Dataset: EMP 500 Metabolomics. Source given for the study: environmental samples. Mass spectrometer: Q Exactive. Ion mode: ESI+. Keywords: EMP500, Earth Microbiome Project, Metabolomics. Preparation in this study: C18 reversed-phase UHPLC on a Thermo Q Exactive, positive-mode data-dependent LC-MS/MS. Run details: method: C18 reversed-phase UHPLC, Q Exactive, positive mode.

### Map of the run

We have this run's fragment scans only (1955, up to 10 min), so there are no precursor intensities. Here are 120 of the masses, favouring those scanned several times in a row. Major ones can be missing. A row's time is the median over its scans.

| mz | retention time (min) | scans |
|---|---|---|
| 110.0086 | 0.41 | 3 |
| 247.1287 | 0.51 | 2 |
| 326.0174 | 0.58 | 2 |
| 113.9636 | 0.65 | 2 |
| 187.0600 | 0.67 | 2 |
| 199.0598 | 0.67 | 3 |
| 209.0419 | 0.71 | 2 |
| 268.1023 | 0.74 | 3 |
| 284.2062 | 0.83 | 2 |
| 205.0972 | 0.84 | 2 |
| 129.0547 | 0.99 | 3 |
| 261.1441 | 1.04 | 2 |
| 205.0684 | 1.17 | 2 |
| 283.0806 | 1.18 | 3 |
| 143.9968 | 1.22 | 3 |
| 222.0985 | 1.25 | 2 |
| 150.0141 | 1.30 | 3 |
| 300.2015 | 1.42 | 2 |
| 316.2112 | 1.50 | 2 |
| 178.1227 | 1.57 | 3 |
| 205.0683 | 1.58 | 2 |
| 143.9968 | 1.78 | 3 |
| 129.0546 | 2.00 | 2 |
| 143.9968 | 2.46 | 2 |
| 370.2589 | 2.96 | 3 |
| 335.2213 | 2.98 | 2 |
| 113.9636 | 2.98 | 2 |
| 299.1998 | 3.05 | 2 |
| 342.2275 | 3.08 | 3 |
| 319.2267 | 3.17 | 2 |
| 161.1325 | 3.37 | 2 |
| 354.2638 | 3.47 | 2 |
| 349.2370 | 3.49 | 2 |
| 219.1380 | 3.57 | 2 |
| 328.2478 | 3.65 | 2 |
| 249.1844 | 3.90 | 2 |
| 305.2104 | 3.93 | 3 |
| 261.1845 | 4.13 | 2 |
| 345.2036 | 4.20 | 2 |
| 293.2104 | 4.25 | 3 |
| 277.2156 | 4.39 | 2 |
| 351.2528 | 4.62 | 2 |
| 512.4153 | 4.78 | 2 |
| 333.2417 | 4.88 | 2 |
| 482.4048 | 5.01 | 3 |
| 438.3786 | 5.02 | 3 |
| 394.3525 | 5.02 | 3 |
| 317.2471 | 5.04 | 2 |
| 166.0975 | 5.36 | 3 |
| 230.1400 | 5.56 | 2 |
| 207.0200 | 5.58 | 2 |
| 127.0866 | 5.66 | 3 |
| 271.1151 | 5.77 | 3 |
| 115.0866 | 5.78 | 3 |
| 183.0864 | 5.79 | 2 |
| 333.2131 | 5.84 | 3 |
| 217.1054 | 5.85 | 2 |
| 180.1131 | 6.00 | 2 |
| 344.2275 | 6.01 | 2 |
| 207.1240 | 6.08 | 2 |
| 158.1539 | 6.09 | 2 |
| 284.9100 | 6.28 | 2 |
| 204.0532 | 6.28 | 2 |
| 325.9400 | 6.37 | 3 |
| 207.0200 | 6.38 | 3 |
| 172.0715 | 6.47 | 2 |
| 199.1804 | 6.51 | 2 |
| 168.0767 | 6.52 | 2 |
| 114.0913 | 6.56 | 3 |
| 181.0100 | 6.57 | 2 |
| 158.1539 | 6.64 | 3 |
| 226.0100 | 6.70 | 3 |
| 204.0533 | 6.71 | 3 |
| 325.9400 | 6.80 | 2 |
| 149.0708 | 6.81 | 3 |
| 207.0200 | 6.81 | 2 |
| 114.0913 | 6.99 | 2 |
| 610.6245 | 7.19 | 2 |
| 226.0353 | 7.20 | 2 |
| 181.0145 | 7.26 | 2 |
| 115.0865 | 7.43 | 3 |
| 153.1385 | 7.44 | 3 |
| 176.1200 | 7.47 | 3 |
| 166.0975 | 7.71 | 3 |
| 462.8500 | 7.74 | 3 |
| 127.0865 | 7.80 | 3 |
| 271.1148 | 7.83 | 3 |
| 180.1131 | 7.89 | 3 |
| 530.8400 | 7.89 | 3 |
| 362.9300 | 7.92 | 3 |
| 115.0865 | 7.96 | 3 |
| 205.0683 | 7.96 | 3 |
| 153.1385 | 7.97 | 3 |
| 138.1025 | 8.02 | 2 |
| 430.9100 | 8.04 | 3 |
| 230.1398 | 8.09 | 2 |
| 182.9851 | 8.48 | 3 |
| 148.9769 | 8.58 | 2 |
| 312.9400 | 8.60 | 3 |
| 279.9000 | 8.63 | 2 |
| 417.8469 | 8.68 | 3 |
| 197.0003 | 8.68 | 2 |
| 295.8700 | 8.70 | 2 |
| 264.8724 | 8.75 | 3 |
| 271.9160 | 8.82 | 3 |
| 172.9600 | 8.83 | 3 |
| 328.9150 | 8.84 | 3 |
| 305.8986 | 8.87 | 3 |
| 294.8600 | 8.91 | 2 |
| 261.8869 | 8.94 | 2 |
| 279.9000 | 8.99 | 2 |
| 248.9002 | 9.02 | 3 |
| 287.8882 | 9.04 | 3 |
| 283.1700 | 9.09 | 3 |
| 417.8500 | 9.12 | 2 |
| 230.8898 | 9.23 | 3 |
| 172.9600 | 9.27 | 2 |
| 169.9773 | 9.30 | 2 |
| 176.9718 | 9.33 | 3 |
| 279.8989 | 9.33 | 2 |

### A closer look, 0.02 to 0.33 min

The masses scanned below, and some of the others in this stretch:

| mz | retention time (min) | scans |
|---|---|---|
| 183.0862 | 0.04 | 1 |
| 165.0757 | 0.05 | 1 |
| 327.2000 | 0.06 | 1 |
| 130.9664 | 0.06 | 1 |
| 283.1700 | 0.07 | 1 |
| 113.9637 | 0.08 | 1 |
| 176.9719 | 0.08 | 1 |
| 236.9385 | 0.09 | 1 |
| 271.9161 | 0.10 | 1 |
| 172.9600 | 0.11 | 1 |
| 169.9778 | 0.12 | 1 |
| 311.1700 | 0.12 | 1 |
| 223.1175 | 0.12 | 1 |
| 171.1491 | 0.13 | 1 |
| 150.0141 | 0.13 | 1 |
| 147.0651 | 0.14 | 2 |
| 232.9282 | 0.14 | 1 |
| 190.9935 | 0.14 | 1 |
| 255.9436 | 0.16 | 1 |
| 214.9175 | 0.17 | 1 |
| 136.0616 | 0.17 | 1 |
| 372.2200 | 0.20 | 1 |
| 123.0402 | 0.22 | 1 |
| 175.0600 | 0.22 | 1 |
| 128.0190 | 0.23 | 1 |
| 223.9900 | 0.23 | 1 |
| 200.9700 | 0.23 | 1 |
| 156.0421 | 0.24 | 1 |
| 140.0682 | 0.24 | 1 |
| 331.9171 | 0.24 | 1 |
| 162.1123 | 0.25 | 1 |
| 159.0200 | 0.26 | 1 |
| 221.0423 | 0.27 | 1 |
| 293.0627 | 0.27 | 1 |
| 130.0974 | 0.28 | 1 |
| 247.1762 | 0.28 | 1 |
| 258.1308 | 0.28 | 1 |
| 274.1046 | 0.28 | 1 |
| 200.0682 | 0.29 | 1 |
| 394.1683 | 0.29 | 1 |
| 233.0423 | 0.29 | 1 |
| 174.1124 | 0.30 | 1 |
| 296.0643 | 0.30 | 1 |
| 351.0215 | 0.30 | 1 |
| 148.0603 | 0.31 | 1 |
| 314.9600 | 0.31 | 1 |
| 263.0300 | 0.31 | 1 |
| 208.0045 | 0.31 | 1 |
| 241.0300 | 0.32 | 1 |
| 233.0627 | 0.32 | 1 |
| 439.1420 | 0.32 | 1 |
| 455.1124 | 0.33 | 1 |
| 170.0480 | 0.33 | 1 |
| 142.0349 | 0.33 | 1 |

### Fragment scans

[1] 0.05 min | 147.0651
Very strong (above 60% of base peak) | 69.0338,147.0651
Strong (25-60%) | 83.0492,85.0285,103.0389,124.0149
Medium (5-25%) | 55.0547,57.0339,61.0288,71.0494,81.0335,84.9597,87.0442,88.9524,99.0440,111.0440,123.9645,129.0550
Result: The ion is C6H11O4+.

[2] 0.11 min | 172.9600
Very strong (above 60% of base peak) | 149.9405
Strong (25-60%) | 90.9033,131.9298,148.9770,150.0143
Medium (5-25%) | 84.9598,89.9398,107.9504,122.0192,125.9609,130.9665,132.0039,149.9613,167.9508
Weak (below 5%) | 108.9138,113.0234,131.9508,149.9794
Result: Reads as inorganic or metal-containing ion.

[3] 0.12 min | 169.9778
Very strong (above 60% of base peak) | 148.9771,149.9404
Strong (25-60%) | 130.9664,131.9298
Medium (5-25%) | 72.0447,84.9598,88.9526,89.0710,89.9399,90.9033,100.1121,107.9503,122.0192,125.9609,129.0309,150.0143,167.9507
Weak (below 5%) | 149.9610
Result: Reads as inorganic or metal-containing ion.

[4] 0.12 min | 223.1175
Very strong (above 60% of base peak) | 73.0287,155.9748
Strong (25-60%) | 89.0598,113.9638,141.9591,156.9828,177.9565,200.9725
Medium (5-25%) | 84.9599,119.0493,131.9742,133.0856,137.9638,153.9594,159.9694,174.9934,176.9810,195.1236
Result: C9H19O6+; most likely C9H18O6 as [M+H]+. No structure assigned. Some main peaks are unassigned, so the spectrum may be mixed.

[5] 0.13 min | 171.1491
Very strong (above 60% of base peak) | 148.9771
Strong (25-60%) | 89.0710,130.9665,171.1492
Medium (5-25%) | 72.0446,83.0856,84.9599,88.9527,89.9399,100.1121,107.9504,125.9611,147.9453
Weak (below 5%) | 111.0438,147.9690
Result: Best ion formula, uncertain: C9H19N2O+. Some main peaks are unassigned, so the spectrum may be mixed.

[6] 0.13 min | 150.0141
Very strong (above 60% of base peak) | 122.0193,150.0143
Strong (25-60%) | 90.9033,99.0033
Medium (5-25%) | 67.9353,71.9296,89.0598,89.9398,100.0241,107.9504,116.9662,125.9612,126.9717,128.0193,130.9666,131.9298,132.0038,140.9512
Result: Reads as inorganic or metal-containing ion. This scan alone may not settle the call.

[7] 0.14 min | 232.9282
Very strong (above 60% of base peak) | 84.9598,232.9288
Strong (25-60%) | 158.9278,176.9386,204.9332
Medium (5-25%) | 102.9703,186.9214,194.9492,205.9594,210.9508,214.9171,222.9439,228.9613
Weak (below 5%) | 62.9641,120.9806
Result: Reads as inorganic or metal-containing ion.

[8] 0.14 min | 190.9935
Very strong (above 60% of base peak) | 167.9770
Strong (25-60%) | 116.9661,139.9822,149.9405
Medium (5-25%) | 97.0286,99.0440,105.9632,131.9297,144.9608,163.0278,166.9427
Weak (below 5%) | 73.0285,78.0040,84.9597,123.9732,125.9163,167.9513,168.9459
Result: Reads as inorganic or metal-containing ion.

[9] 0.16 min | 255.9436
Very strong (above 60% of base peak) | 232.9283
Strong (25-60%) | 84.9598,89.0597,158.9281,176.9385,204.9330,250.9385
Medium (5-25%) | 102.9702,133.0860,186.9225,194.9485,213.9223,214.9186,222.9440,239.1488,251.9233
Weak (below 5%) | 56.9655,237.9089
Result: Reads as inorganic or metal-containing ion.

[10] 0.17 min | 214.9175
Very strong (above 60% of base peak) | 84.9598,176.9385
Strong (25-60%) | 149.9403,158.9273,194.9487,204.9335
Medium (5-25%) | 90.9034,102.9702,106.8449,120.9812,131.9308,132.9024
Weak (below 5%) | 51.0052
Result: Reads as inorganic or metal-containing ion.

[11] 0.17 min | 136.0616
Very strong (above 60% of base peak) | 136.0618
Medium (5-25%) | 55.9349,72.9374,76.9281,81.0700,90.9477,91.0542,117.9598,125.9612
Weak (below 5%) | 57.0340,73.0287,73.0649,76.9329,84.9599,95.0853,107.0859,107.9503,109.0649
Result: Best ion formula, uncertain: C5H6N5+.

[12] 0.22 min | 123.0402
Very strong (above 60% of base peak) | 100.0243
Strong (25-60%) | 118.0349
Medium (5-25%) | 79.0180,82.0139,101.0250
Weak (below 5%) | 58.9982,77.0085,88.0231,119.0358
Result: Probably not a sample metabolite as such: magnesium adduct ion, MgC4H7N2O+.

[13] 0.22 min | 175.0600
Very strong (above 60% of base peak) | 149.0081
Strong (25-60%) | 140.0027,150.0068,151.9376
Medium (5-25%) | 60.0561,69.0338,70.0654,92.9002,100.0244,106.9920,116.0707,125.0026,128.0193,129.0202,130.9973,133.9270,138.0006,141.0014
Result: Small ions: 70.0654 C4H8N+, 69.0338 C4H5O+. No formula scored well. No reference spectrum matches.

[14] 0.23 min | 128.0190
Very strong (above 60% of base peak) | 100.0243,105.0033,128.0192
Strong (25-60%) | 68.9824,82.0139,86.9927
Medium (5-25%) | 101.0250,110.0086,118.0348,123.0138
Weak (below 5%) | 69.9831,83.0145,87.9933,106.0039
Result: Probably not a sample metabolite as such: magnesium adduct ion, MgC3H6NO3+.

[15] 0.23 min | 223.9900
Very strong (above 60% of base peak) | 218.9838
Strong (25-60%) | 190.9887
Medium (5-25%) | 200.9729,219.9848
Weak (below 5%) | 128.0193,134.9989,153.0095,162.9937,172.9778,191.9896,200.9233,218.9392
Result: Reads as metal adduct ion.

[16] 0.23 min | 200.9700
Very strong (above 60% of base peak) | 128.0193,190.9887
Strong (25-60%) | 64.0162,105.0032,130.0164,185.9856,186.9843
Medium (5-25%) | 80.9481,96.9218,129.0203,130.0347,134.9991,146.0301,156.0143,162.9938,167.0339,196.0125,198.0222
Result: Reads as inorganic or metal-containing ion. This scan alone may not settle the call.

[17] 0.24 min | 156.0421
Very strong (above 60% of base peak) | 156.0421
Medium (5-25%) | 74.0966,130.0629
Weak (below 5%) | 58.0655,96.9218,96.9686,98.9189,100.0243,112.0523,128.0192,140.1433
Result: Best ion formula, uncertain: C3H11NO4P+. This scan alone may not settle the call.

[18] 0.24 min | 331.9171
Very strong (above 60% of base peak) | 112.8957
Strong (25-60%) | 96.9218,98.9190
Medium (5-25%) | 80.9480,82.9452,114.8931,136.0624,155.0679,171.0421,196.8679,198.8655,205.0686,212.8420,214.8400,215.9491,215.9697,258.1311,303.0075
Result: Reads as inorganic or metal-containing ion.

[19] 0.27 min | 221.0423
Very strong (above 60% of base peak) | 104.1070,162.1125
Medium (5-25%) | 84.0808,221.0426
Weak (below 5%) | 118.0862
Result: Best ion formula, uncertain: C6H14KO6+. Another ion of the same compound would help confirm this. Some main peaks are unassigned, so the spectrum may be mixed.

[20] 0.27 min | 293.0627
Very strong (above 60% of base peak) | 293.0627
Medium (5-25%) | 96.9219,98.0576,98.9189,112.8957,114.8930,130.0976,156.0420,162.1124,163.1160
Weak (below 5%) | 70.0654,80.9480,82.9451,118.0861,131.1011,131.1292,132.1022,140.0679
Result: Best ion formula, uncertain: C12H14NaO7+. Another ion of the same compound would help confirm this.

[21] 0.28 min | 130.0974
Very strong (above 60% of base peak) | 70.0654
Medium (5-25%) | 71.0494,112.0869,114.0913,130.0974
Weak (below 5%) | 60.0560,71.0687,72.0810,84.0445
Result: The ion is C5H12N3O+.

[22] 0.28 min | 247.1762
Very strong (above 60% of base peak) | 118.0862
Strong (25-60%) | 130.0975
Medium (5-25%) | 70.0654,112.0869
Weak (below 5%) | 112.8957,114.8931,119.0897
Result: Small ions: 130.0975 C5H12N3O+, 118.0862 C5H12NO2+, 112.0869 C5H10N3+, 70.0654 C4H8N+. Candidate ion formulas, none certain: C10H23N4O3+ 0.58. If right, neutral C10H22N4O3, [M+H]+. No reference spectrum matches.

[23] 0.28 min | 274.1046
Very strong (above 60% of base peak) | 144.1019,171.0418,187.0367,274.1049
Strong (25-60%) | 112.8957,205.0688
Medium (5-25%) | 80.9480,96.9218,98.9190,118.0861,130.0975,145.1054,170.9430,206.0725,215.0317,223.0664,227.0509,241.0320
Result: Losses from the precursor: C3H9N to 215.0317. Small ions: 144.1019 C7H14NO2+, 130.0975 C5H12N3O+, 118.0861 C5H12NO2+. No formula scored well. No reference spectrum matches.

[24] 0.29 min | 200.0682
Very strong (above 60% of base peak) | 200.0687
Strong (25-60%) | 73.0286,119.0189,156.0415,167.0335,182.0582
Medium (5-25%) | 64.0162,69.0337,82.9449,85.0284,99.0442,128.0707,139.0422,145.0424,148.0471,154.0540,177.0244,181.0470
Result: Losses from the precursor: H2O to 182.0582. Best ion formula, uncertain: C7H15KNO3+. Another ion of the same compound would help confirm this.

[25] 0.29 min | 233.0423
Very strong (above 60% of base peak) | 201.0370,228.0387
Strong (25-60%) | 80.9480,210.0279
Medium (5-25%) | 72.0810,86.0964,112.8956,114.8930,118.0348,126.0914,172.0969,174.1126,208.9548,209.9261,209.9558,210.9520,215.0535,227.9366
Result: Small ions: 72.0810 C4H10N+. No formula scored well. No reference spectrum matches.

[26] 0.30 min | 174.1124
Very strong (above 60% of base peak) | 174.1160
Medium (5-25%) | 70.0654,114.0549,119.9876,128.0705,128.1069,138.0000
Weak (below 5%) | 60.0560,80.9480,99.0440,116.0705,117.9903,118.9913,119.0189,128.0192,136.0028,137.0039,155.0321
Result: Losses from the precursor: CH2O2 to 128.1069, C2H6O to 128.0705. Small ions: 116.0705 C5H10NO2+, 114.0549 C5H8NO2+, 70.0654 C4H8N+. Often a marker: 70.0654 (proline immonium); isomers are possible. No formula scored well. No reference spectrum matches.

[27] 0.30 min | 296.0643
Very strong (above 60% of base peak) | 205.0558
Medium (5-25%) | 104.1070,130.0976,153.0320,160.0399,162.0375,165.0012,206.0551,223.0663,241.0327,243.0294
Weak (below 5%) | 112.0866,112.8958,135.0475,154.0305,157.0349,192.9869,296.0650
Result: Best ion formula, uncertain: C8H20KNO6P+. This scan alone may not settle the call. Some main peaks are unassigned, so the spectrum may be mixed.

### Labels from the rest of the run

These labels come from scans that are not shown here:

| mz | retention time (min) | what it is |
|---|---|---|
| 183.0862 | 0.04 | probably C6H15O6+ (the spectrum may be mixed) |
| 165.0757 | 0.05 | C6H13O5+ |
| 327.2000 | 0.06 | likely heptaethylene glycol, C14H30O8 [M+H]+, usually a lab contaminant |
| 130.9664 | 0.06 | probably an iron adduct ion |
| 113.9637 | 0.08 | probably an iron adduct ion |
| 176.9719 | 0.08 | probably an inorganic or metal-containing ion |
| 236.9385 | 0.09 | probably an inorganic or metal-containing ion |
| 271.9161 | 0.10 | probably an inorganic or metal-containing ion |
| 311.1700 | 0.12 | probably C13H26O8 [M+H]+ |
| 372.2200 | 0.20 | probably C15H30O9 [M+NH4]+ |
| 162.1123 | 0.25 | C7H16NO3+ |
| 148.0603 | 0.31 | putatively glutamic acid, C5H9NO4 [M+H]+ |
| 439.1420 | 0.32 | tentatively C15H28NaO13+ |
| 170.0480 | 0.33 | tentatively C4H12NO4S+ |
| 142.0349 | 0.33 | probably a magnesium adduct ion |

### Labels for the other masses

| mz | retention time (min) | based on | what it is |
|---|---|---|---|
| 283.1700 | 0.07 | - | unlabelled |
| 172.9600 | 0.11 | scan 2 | probably an inorganic or metal-containing ion |
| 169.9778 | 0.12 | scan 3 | probably an inorganic or metal-containing ion |
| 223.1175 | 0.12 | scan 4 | probably C9H18O6 [M+H]+ (the spectrum may be mixed) |
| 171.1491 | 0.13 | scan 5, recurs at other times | tentatively C9H19N2O+ (the spectrum may be mixed) (perhaps background, or a peak's tail) |
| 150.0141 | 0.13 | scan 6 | probably an inorganic or metal-containing ion |
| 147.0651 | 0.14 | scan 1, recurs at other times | C6H11O4+ (perhaps background, or a peak's tail) |
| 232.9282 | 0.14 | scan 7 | probably an inorganic or metal-containing ion |
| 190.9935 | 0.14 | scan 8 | probably an inorganic or metal-containing ion |
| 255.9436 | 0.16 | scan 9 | probably an inorganic or metal-containing ion |
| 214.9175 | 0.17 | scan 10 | probably an inorganic or metal-containing ion |
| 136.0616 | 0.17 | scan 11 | tentatively C5H6N5+ |
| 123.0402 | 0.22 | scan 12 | probably a magnesium adduct ion |
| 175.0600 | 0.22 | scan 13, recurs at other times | unlabelled (perhaps background, or a peak's tail) |
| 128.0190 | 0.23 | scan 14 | probably a magnesium adduct ion |
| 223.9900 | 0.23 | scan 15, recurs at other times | probably a metal adduct ion (perhaps background, or a peak's tail) |
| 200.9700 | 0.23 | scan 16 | probably an inorganic or metal-containing ion |
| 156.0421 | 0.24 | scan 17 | tentatively C3H11NO4P+ |
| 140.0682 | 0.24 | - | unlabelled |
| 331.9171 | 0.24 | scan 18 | probably an inorganic or metal-containing ion |
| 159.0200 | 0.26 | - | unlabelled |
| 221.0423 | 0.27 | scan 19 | tentatively C6H14KO6+ (the spectrum may be mixed) |
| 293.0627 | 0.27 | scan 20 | tentatively C12H14NaO7+ |
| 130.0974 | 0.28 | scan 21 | C5H12N3O+ |
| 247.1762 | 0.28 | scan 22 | unlabelled |
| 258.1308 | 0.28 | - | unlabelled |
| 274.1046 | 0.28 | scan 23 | unlabelled |
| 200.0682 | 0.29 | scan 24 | tentatively C7H15KNO3+ |
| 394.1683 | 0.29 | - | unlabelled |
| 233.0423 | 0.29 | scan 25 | unlabelled |
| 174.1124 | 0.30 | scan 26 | unlabelled |
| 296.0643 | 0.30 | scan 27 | tentatively C8H20KNO6P+ (the spectrum may be mixed) |
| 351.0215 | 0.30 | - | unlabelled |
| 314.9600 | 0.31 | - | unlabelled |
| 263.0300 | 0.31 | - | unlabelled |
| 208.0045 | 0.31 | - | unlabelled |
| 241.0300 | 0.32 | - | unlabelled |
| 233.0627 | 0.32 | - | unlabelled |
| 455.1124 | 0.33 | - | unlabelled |